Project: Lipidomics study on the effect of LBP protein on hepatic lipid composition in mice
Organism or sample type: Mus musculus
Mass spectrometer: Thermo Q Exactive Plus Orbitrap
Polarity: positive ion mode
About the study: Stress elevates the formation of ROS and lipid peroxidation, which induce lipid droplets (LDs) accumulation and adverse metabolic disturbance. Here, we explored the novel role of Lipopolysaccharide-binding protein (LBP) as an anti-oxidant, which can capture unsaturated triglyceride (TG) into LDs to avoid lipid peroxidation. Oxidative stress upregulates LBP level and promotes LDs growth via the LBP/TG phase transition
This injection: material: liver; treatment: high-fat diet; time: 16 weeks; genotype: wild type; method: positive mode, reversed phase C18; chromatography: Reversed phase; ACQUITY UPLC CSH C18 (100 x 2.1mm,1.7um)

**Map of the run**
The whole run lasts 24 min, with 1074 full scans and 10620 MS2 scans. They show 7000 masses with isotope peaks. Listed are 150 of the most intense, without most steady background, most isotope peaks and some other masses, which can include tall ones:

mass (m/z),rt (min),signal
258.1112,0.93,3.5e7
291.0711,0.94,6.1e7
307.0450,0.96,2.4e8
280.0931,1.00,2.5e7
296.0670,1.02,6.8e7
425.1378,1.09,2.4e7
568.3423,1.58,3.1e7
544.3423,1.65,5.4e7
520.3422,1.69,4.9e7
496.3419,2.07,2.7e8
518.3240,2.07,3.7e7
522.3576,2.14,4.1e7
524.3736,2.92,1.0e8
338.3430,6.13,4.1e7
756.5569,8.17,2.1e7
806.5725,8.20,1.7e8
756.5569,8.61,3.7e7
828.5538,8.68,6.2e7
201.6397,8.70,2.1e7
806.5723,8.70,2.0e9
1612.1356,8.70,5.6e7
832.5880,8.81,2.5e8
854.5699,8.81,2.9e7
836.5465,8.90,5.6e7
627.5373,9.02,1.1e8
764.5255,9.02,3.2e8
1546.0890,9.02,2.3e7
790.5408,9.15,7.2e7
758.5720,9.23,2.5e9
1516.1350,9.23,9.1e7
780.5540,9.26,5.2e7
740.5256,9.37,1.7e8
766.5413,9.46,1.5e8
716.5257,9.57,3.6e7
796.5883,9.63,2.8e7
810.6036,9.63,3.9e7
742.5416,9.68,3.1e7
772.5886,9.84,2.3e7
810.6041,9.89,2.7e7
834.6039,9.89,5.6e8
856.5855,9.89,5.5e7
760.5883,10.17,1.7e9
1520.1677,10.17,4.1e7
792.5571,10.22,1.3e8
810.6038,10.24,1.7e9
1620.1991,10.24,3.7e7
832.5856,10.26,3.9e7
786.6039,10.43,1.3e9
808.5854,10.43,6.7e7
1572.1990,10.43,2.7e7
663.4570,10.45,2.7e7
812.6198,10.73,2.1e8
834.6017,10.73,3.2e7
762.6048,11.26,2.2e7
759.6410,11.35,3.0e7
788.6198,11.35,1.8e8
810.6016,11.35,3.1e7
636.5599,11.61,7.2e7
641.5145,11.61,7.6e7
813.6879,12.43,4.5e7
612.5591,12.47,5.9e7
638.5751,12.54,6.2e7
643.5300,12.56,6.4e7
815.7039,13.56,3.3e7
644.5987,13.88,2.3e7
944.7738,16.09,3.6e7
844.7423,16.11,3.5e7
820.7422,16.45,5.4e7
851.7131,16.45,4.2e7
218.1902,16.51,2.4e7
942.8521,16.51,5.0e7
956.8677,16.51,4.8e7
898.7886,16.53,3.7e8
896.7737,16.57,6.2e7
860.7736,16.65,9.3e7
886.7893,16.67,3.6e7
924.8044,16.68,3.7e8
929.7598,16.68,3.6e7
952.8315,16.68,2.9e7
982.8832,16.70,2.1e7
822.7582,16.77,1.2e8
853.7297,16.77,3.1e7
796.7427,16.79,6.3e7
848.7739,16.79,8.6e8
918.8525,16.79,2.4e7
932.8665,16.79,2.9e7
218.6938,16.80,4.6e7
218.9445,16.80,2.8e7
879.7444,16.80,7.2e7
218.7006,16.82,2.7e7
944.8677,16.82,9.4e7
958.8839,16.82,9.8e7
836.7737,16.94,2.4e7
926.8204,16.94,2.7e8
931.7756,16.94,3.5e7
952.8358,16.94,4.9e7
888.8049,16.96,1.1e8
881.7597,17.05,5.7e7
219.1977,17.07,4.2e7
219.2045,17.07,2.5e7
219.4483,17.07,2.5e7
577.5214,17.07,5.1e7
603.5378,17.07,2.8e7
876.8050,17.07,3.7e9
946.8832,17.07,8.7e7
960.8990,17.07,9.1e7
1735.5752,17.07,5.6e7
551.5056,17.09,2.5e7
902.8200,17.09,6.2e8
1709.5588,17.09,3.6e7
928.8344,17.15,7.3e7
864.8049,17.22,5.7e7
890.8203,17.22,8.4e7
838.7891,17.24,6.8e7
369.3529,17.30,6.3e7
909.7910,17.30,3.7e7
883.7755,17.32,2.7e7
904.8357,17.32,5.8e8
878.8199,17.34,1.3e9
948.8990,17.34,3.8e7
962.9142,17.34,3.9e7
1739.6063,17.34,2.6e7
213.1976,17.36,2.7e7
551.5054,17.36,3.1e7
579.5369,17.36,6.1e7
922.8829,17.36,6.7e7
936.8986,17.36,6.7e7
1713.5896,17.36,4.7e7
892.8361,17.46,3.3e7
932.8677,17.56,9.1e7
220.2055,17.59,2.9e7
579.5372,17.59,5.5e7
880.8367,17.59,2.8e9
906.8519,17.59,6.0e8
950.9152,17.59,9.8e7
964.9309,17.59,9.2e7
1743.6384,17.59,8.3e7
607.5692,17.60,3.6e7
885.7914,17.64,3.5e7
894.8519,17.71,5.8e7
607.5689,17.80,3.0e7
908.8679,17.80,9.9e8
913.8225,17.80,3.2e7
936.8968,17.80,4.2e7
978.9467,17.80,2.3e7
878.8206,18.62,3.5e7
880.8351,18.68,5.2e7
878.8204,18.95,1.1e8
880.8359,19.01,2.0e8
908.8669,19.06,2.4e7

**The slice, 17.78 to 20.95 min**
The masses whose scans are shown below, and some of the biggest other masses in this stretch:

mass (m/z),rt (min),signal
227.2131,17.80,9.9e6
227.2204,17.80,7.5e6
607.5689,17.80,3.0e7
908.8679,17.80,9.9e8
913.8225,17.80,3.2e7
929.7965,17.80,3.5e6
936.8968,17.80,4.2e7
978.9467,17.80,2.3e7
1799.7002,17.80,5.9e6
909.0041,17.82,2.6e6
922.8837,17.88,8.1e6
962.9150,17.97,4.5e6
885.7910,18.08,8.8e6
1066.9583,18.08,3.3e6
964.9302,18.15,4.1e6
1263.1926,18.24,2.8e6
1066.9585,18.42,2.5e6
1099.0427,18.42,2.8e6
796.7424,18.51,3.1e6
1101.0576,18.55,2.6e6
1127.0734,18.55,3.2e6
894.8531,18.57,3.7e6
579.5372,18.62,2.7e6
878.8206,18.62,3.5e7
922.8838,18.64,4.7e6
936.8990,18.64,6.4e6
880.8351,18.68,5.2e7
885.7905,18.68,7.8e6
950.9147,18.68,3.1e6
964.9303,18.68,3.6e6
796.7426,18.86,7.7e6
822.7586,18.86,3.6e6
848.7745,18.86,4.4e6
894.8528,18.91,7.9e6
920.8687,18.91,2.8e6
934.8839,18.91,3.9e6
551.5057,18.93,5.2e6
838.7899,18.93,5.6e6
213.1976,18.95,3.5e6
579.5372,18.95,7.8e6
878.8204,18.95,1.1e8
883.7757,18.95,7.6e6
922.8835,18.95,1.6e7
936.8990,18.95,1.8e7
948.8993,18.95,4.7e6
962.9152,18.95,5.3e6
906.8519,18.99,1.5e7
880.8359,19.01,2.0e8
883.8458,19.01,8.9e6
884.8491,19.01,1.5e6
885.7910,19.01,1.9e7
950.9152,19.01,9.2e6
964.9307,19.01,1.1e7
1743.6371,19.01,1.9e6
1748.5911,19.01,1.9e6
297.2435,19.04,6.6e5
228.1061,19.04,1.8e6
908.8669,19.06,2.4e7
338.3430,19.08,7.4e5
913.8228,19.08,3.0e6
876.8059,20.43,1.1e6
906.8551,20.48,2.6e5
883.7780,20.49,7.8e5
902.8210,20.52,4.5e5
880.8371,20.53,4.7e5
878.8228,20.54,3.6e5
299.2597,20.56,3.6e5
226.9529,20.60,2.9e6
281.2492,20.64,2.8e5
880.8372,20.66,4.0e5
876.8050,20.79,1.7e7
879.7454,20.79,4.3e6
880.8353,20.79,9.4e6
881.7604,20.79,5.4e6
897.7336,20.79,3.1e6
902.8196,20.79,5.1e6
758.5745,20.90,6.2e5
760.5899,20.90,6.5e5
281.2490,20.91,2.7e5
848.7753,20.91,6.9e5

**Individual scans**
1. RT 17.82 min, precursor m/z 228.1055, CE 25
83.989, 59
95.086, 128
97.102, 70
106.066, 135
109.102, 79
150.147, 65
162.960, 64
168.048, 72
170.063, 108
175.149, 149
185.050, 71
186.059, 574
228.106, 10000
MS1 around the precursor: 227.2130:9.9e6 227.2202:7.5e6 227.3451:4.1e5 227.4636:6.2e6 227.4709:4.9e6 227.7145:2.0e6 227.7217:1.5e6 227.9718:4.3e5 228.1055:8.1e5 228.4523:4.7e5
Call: Neutral losses: C3H6 to 186.059. Low-mass fragments fit 109.102 C8H13+, 106.066 C7H8N+, 97.102 C7H13+, 95.086 C7H11+. Formula: undetermined. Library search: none. The spectrum may be mixed.

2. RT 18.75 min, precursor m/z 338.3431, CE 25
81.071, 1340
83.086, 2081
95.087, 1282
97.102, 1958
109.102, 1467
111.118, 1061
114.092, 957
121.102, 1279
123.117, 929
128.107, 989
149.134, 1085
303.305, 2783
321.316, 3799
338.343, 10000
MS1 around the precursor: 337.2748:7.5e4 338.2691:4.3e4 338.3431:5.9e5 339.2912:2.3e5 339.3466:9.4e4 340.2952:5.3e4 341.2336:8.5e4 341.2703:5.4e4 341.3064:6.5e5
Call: Ion formula C22H44NO+; adduct and structure open. Estimated probability 1.00. Likely class: Fatty Acyls.
Fragment ions: 338.343 = precursor | 149.134 = C11H17+ | 128.107 = C7H14NO+ | 123.117 = C9H15+ | 121.102 = C9H13+ | 114.092 = C6H12NO+ | 111.118 = C8H15+ | 109.102 = C8H13+ | 97.102 = C7H13+ | 95.087 = C7H11+ | 83.086 = C6H11+ | 81.071 = C6H9+

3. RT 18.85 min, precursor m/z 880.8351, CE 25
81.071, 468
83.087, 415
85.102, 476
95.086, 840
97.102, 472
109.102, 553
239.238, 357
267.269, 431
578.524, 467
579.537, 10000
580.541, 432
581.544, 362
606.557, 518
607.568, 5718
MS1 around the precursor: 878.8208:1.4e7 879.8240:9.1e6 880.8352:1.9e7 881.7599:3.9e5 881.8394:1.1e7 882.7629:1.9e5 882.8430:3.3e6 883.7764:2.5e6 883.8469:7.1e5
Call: Lipid: TG 52:0 (C55H106O6, [M+NH4]+).
Fragment ions: 109.102 = C8H13+ | 97.102 = C7H13+ | 95.086 = C7H11+ | 85.102 = C6H13+ | 83.087 = C6H11+ | 81.071 = C6H9+

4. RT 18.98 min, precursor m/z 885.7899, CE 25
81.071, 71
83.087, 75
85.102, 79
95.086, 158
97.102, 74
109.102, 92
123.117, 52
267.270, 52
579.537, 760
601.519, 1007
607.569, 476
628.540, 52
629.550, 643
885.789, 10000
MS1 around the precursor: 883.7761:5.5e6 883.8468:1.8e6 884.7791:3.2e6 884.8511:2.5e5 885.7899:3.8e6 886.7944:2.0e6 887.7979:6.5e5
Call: Comes out with scan 3, and the two masses fit one molecule, C55H106O6, as [M+NH4]+ there and [M+Na]+ here. Going by this scan only: Low-mass fragments fit 109.102 C8H13+, 97.102 C7H13+, 95.086 C7H11+, 85.102 C6H13+, 83.087 C6H11+, 81.071 C6H9+. Formula: undetermined. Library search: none.

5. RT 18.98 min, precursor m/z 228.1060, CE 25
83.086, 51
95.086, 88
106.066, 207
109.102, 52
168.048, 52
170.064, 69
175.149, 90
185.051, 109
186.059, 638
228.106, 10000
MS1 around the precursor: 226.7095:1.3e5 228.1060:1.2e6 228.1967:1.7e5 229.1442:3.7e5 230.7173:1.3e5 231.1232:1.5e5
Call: Neutral losses: C3H6 to 186.059. Low-mass fragments fit 109.102 C8H13+, 106.066 C7H8N+, 95.086 C7H11+, 83.086 C6H11+. Formula: undetermined. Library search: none.

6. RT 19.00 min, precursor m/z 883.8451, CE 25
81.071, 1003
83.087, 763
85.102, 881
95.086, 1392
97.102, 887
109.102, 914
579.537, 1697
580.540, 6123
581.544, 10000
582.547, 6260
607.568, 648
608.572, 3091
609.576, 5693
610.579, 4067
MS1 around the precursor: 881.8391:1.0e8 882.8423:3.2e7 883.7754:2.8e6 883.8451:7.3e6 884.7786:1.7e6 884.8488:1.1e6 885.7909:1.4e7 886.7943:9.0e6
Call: Low-mass fragments fit 109.102 C8H13+, 97.102 C7H13+, 95.086 C7H11+, 85.102 C6H13+, 83.087 C6H11+, 81.071 C6H9+. Formula: undetermined. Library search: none.

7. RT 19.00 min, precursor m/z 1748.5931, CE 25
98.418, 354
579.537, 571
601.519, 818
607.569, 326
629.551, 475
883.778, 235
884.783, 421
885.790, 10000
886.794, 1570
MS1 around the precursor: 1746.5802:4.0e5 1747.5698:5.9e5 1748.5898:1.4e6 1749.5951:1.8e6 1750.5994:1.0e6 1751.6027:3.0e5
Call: Appears at about the same time as scan 3, and together they fit one molecule, C55H106O6, as [M+NH4]+ there and [2M+Na]+ here. That would make the ion C110H212NaO12+.

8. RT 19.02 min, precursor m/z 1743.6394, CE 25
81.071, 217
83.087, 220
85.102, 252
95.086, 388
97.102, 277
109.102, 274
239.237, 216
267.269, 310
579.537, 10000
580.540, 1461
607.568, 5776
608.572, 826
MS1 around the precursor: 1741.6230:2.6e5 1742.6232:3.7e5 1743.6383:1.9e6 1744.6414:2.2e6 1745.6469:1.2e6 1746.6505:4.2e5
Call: Comes out with scan 3, and the two masses fit one molecule, C55H106O6, as [M+NH4]+ there and [2M+NH4]+ here. So this ion is probably C110H216NO12+.

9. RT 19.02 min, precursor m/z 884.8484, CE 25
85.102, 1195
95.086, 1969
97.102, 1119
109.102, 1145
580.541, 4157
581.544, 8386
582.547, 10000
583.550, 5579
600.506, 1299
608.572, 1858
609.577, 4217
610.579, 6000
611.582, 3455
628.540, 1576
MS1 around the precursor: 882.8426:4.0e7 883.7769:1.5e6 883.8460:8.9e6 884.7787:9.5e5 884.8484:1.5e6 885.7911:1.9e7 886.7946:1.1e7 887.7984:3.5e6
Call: Low-mass fragments fit 109.102 C8H13+, 97.102 C7H13+, 95.086 C7H11+, 85.102 C6H13+. Formula: undetermined. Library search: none.

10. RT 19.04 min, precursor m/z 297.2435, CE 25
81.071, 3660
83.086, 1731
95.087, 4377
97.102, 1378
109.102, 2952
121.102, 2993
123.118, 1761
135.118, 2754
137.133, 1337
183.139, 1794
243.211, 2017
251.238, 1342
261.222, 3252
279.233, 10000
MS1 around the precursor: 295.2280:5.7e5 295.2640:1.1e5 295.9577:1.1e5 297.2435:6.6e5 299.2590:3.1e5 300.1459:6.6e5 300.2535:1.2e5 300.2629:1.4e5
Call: Ion formula C18H33O3+; adduct and structure open. Estimated probability 1.00.
Fragment ions: 183.139 = C11H19O2+ | 137.133 = C10H17+ | 135.118 = C10H15+ | 123.118 = C9H15+ | 121.102 = C9H13+ | 109.102 = C8H13+ | 97.102 = C7H13+ | 95.087 = C7H11+ | 83.086 = C6H11+ | 81.071 = C6H9+

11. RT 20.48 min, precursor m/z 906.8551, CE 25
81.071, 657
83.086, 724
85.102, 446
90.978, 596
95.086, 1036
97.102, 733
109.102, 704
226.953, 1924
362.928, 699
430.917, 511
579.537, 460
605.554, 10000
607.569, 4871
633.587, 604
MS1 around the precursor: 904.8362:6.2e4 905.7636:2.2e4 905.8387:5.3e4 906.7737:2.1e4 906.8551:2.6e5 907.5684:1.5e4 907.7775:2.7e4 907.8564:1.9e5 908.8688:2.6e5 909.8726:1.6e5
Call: [M+NH4]+ of TG 54:1, C57H108O6 (rule-based lipid annotation).
Fragment ions: 633.587 = C41H77O4+ | 605.554 = C39H73O4+ | 579.537 = C37H71O4+ | 109.102 = C8H13+ | 97.102 = C7H13+ | 95.086 = C7H11+ | 85.102 = C6H13+ | 83.086 = C6H11+ | 81.071 = C6H9+

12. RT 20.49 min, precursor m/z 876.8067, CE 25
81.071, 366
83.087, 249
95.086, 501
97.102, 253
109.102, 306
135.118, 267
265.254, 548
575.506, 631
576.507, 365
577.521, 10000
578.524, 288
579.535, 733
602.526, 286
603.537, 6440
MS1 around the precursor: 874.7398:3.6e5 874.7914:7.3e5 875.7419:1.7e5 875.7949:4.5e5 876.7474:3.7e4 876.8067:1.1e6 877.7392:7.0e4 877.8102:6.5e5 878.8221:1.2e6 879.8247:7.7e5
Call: triacylglycerol; TG 52:2; C55H102O6; [M+NH4]+. Sum composition; the individual chains are not resolved.
Fragment ions: 265.254 = C18H33O+ | 95.086 = C7H11+

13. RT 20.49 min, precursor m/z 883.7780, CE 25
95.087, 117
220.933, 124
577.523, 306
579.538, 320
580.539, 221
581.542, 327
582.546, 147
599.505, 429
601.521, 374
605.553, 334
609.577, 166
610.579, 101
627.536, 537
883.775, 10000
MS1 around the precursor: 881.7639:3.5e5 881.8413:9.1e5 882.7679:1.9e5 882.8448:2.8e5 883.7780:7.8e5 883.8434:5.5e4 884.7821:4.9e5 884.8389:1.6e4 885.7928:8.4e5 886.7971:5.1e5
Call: C55H104NaO6+; most likely C55H104O6 as [M+Na]+. No structure assigned. Estimated probability 0.98.
Fragment ions: 883.775 = precursor | 627.536 = C39H72NaO4+ | 605.553 = C37H74NaO4+ | 601.521 = C37H70NaO4+ | 599.505 = C37H68NaO4+ | 95.087 = C7H11+

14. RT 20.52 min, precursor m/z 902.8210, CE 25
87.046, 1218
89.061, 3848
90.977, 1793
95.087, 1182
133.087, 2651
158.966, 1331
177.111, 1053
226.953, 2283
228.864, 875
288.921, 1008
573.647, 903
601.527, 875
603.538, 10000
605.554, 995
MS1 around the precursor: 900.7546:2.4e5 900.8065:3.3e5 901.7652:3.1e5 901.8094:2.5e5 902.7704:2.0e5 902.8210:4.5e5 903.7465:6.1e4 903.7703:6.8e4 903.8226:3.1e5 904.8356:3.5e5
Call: Level 3: TG 54:3 | C57H104O6 | [M+NH4]+.
Fragment ions: 605.554 = C39H73O4+ | 603.538 = C39H71O4+ | 95.087 = C7H11+ | 87.046 = C4H7O2+

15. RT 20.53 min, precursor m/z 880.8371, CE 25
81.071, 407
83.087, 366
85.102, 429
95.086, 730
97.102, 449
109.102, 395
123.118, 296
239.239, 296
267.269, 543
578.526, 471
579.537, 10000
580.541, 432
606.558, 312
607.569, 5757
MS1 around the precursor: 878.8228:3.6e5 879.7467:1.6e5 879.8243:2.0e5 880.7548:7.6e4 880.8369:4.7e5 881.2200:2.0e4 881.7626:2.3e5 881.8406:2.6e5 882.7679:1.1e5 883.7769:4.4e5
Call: [M+NH4]+ of TG 52:0, C55H106O6 (rule-based lipid annotation).
Fragment ions: 97.102 = C7H13+ | 95.086 = C7H11+ | 85.102 = C6H13+ | 81.071 = C6H9+

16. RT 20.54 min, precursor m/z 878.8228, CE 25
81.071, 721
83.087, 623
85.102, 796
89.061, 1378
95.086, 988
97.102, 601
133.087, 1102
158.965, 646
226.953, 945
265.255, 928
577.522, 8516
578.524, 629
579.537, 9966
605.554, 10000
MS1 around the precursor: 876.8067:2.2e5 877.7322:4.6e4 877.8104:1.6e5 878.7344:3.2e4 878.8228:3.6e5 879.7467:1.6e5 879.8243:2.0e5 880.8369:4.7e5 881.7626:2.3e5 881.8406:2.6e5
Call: Lipid: TG 52:1 (C55H104O6, [M+NH4]+).
Fragment ions: 605.554 = C39H73O4+ | 577.522 = C37H69O4+ | 265.255 = C18H33O+ | 97.102 = C7H13+ | 95.086 = C7H11+ | 85.102 = C6H13+ | 83.087 = C6H11+ | 81.071 = C6H9+

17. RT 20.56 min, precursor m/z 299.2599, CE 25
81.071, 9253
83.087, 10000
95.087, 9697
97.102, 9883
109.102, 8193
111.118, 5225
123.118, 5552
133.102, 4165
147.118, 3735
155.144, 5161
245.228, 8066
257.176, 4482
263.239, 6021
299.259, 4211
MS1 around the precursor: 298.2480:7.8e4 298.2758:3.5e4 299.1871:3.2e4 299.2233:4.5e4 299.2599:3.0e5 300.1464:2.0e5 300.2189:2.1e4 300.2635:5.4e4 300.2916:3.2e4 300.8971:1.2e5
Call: Ion formula C18H35O3+; adduct and structure open. Estimated probability 1.00.
Fragment ions: 299.259 = precursor | 263.239 = C18H31O+ | 245.228 = C18H29+ | 155.144 = C10H19O+ | 147.118 = C11H15+ | 133.102 = C10H13+ | 123.118 = C9H15+ | 111.118 = C8H15+ | 109.102 = C8H13+ | 97.102 = C7H13+ | 95.087 = C7H11+ | 83.087 = C6H11+ | 81.071 = C6H9+

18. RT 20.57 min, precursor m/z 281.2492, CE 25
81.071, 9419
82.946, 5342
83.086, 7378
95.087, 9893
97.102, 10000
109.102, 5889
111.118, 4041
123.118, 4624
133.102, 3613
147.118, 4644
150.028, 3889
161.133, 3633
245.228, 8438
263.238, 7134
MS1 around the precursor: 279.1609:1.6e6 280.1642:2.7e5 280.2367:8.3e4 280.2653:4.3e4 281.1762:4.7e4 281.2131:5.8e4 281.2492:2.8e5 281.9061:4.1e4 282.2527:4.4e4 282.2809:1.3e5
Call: Ion formula C18H33O2+; adduct and structure open. Estimated probability 1.00.
Fragment ions: 245.228 = C18H29+ | 147.118 = C11H15+ | 133.102 = C10H13+ | 123.118 = C9H15+ | 111.118 = C8H15+ | 109.102 = C8H13+ | 97.102 = C7H13+ | 95.087 = C7H11+ | 83.086 = C6H11+ | 81.071 = C6H9+

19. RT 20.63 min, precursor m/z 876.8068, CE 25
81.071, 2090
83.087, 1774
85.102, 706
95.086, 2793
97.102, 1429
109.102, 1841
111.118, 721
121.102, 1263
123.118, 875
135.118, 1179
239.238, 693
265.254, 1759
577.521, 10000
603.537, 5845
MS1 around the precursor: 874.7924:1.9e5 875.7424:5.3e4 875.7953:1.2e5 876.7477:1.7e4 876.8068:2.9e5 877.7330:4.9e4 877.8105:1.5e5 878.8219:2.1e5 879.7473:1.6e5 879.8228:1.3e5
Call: Level 3: TG 52:2 | C55H102O6 | [M+NH4]+.
Fragment ions: 135.118 = C10H15+ | 123.118 = C9H15+ | 121.102 = C9H13+ | 111.118 = C8H15+ | 109.102 = C8H13+ | 97.102 = C7H13+ | 95.086 = C7H11+ | 85.102 = C6H13+ | 83.087 = C6H11+ | 81.071 = C6H9+

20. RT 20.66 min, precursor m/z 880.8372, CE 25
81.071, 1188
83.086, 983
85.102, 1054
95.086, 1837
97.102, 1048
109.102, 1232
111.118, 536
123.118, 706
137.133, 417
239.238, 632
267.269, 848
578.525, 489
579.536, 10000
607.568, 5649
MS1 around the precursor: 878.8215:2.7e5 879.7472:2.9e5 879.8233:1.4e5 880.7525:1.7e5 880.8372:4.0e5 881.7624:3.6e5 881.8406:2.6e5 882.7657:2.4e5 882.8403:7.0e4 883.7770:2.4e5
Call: Level 3: TG 52:0 | C55H106O6 | [M+NH4]+.
Fragment ions: 137.133 = C10H17+ | 123.118 = C9H15+ | 111.118 = C8H15+ | 109.102 = C8H13+ | 97.102 = C7H13+ | 95.086 = C7H11+ | 85.102 = C6H13+ | 83.086 = C6H11+ | 81.071 = C6H9+

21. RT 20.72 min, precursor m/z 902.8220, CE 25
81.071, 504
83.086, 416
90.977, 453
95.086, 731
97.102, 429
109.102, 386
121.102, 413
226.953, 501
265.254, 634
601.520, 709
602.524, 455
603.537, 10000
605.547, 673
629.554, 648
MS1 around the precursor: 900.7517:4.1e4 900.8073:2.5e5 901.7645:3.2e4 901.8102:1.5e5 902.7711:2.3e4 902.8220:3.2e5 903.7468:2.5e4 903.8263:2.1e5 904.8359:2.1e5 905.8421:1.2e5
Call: Level 3: TG 54:3 | C57H104O6 | [M+NH4]+.
Fragment ions: 629.554 = C41H73O4+ | 265.254 = C18H33O+ | 121.102 = C9H13+ | 97.102 = C7H13+ | 95.086 = C7H11+ | 83.086 = C6H11+ | 81.071 = C6H9+

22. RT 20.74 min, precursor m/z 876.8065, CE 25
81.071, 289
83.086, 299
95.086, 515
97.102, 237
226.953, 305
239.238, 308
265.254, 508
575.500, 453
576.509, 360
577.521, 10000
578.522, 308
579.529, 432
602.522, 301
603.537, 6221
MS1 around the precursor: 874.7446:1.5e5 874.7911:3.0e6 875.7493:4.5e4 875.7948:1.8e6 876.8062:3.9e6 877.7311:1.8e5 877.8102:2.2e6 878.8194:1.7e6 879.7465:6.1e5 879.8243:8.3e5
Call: triacylglycerol; TG 52:2; C55H102O6; [M+NH4]+.
Fragment ions: 265.254 = C18H33O+ | 95.086 = C7H11+

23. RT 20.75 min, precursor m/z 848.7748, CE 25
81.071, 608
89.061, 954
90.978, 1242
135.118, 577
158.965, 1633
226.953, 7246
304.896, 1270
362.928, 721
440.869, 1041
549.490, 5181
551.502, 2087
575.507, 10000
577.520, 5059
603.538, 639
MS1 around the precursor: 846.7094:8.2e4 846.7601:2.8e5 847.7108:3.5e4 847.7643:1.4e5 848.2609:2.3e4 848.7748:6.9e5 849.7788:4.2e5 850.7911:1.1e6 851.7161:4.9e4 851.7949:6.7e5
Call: triacylglycerol; TG 50:2; C53H98O6; [M+NH4]+.
Fragment ions: 603.538 = C39H71O4+ | 575.507 = C37H67O4+ | 549.490 = C35H65O4+ | 135.118 = C10H15+ | 81.071 = C6H9+

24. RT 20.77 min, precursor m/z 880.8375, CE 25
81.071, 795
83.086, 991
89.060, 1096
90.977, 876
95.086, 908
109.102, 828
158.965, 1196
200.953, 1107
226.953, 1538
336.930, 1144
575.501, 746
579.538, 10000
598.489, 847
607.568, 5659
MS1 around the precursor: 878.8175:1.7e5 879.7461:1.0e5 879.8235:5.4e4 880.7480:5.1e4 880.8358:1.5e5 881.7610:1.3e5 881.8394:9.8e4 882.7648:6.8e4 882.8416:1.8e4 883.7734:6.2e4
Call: triacylglycerol; TG 52:0; C55H106O6; [M+NH4]+.
Fragment ions: 579.538 = C37H71O4+ | 109.102 = C8H13+ | 95.086 = C7H11+ | 83.086 = C6H11+ | 81.071 = C6H9+

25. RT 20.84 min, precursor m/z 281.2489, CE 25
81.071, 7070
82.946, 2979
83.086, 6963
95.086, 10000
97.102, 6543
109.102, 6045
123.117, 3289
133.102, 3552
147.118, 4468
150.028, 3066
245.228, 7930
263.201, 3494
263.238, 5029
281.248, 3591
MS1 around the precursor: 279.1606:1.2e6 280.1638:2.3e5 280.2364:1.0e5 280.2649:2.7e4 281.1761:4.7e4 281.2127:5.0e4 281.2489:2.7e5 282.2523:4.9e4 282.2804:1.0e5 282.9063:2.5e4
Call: Ion formula C18H33O2+; adduct and structure open. Estimated probability 1.00. Likely class: Fatty Acyls.
Fragment ions: 281.248 = precursor | 245.228 = C18H29+ | 147.118 = C11H15+ | 133.102 = C10H13+ | 123.117 = C9H15+ | 109.102 = C8H13+ | 97.102 = C7H13+ | 95.086 = C7H11+ | 83.086 = C6H11+ | 81.071 = C6H9+

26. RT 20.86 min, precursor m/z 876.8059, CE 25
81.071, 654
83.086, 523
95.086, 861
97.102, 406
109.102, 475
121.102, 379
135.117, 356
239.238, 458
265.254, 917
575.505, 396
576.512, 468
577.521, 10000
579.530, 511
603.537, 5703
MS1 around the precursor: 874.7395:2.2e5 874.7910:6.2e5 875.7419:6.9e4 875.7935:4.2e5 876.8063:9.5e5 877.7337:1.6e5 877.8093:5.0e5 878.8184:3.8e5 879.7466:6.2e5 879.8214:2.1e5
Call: Level 3: TG 52:2 | C55H102O6 | [M+NH4]+.
Fragment ions: 239.238 = C16H31O+ | 109.102 = C8H13+ | 97.102 = C7H13+ | 95.086 = C7H11+ | 83.086 = C6H11+ | 81.071 = C6H9+

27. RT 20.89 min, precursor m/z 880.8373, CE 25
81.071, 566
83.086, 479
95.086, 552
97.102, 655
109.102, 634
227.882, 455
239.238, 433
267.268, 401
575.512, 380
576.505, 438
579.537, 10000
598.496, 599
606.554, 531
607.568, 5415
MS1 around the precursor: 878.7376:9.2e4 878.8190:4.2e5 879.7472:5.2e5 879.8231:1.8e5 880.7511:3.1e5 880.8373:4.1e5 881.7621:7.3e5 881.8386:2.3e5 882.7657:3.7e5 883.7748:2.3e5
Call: Lipid: TG 52:0 (C55H106O6, [M+NH4]+).
Fragment ions: 239.238 = C16H31O+ | 109.102 = C8H13+ | 97.102 = C7H13+ | 95.086 = C7H11+ | 83.086 = C6H11+ | 81.071 = C6H9+

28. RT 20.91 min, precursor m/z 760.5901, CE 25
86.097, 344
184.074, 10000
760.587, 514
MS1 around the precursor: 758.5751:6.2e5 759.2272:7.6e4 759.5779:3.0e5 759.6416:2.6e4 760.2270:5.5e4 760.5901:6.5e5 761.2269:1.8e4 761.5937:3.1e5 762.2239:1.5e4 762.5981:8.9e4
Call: Level 3: PC 34:1 | C42H82NO8P | [M+H]+.
Fragment ions: 760.587 = precursor | 184.074 = C5H15NO4P+

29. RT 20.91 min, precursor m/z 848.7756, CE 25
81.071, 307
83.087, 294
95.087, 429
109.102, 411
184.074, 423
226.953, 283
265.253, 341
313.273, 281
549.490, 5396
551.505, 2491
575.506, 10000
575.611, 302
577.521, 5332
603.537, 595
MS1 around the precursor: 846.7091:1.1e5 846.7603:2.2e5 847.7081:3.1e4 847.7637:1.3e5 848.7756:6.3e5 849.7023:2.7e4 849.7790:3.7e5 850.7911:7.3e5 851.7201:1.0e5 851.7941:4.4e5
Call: triacylglycerol; TG 50:2; C53H98O6; [M+NH4]+.
Fragment ions: 603.537 = C39H71O4+ | 109.102 = C8H13+ | 95.087 = C7H11+

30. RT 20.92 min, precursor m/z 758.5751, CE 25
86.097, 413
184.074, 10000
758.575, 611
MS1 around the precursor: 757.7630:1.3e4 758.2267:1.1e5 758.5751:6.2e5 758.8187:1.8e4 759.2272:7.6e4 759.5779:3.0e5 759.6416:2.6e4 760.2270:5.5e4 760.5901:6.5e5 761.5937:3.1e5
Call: Fragments are those of a phosphatidylcholine. Mass fits PC 34:2, C42H80NO8P, as [M+H]+. Only the total of carbons and double bonds is known.
Fragment ions: 758.575 = precursor | 184.074 = C5H15NO4P+ | 86.097 = C5H12N+

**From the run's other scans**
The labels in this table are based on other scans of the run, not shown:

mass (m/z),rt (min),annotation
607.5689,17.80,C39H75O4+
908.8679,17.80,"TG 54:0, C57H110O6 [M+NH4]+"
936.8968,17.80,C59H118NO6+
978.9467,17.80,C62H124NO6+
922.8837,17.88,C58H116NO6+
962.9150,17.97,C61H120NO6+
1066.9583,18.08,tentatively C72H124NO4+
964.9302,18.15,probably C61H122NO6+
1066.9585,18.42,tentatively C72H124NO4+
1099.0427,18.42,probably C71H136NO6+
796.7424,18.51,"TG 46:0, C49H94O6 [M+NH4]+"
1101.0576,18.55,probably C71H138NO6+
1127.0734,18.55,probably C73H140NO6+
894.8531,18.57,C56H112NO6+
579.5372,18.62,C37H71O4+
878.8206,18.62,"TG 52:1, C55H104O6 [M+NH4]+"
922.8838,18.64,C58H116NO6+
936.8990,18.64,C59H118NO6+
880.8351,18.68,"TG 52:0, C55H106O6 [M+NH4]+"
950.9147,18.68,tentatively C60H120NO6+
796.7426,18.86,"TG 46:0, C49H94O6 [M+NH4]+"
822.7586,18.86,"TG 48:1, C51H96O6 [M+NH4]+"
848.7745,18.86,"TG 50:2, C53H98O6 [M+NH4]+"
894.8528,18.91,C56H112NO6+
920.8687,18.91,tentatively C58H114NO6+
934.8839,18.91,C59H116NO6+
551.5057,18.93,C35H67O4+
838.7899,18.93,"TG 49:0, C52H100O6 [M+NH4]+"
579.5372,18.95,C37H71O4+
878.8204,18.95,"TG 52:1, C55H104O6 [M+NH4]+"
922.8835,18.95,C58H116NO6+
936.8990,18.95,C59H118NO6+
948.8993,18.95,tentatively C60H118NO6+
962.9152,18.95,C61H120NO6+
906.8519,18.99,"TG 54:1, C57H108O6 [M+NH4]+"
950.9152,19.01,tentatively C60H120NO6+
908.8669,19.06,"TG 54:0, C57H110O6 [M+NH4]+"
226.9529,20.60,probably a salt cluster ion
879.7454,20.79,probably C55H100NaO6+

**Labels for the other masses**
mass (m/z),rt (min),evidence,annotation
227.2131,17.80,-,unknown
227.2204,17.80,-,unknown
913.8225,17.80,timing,probably [M+Na]+ of the molecule that gives 908.8679 (TG 54:0)
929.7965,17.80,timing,probably [M+K]+ of the molecule that gives 908.8679 (TG 54:0)
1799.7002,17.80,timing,probably [2M+NH4]+ of the molecule that gives 908.8679 (TG 54:0)
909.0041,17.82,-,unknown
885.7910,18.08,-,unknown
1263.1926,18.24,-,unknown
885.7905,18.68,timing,probably [M+Na]+ of the molecule that gives 880.8351 (TG 52:0)
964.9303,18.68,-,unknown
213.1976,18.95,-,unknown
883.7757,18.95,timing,probably [M+Na]+ of the molecule that gives 878.8204 (TG 52:1)
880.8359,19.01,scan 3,"TG 52:0, C55H106O6 [M+NH4]+"
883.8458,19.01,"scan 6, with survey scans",probably an isotope peak of 880.8359
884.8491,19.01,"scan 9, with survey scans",probably an isotope peak of 880.8359
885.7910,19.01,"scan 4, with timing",probably [M+Na]+ of the molecule that gives 880.8359 (TG 52:0)
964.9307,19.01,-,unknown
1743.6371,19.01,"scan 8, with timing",probably [2M+NH4]+ of the molecule that gives 880.8359 (TG 52:0)
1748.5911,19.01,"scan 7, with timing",probably [2M+Na]+ of the molecule that gives 880.8359 (TG 52:0)
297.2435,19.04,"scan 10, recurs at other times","C18H33O3+ (perhaps background, or a peak's tail)"
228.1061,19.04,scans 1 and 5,unknown
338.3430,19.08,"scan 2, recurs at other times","C22H44NO+ (perhaps background, or a peak's tail)"
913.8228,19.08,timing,probably [M+Na]+ of the molecule that gives 908.8669 (TG 54:0)
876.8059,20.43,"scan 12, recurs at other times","TG 52:2, C55H102O6 [M+NH4]+ (perhaps background, or a peak's tail)"
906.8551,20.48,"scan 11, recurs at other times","TG 54:1, C57H108O6 [M+NH4]+ (perhaps background, or a peak's tail)"
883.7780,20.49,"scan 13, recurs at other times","probably C55H104O6 [M+Na]+ (perhaps background, or a peak's tail)"
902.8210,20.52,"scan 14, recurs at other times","TG 54:3, C57H104O6 [M+NH4]+ (perhaps background, or a peak's tail)"
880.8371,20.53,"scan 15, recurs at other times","TG 52:0, C55H106O6 [M+NH4]+ (perhaps background, or a peak's tail)"
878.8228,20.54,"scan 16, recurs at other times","TG 52:1, C55H104O6 [M+NH4]+ (perhaps background, or a peak's tail)"
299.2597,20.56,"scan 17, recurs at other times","C18H35O3+ (perhaps background, or a peak's tail)"
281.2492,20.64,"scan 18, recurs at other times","C18H33O2+ (perhaps background, or a peak's tail)"
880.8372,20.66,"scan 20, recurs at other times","TG 52:0, C55H106O6 [M+NH4]+ (perhaps background, or a peak's tail)"
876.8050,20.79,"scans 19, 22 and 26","TG 52:2, C55H102O6 [M+NH4]+"
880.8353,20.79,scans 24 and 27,"TG 52:0, C55H106O6 [M+NH4]+"
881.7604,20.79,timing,probably [M+Na]+ of the molecule that gives 876.8050 (TG 52:2)
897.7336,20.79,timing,probably [M+K]+ of the molecule that gives 876.8050 (TG 52:2)
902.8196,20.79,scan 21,"TG 54:3, C57H104O6 [M+NH4]+"
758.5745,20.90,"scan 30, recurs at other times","PC 34:2, C42H80NO8P [M+H]+ (perhaps background, or a peak's tail)"
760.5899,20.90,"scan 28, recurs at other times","PC 34:1, C42H82NO8P [M+H]+ (perhaps background, or a peak's tail)"
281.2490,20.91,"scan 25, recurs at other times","C18H33O2+ (perhaps background, or a peak's tail)"
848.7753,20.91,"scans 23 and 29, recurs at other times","TG 50:2, C53H98O6 [M+NH4]+ (perhaps background, or a peak's tail)"

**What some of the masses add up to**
- At 17.80 min, 4 masses probably come from one molecule, TG 54:0 (C57H110O6): 908.8679 [M+NH4]+, 913.8225 [M+Na]+, 929.7965 [M+K]+ and 1799.7002 [2M+NH4]+.
- At 18.68 min, 2 masses probably come from one molecule, TG 52:0 (C55H106O6): 880.8351 [M+NH4]+ and 885.7905 [M+Na]+.
- At 18.95 min, 2 masses probably come from one molecule, TG 52:1 (C55H104O6): 878.8204 [M+NH4]+ and 883.7757 [M+Na]+.
- At 19.01 min, 4 masses probably come from one molecule, TG 52:0 (C55H106O6): 880.8359 [M+NH4]+, 885.7910 [M+Na]+, 1748.5911 [2M+Na]+ and 1743.6371 [2M+NH4]+.
- At 19.06 min, 2 masses probably come from one molecule, TG 54:0 (C57H110O6): 908.8669 [M+NH4]+ and 913.8228 [M+Na]+.
- At 20.79 min, 3 masses probably come from one molecule, TG 52:2 (C55H102O6): 876.8050 [M+NH4]+, 881.7604 [M+Na]+ and 897.7336 [M+K]+.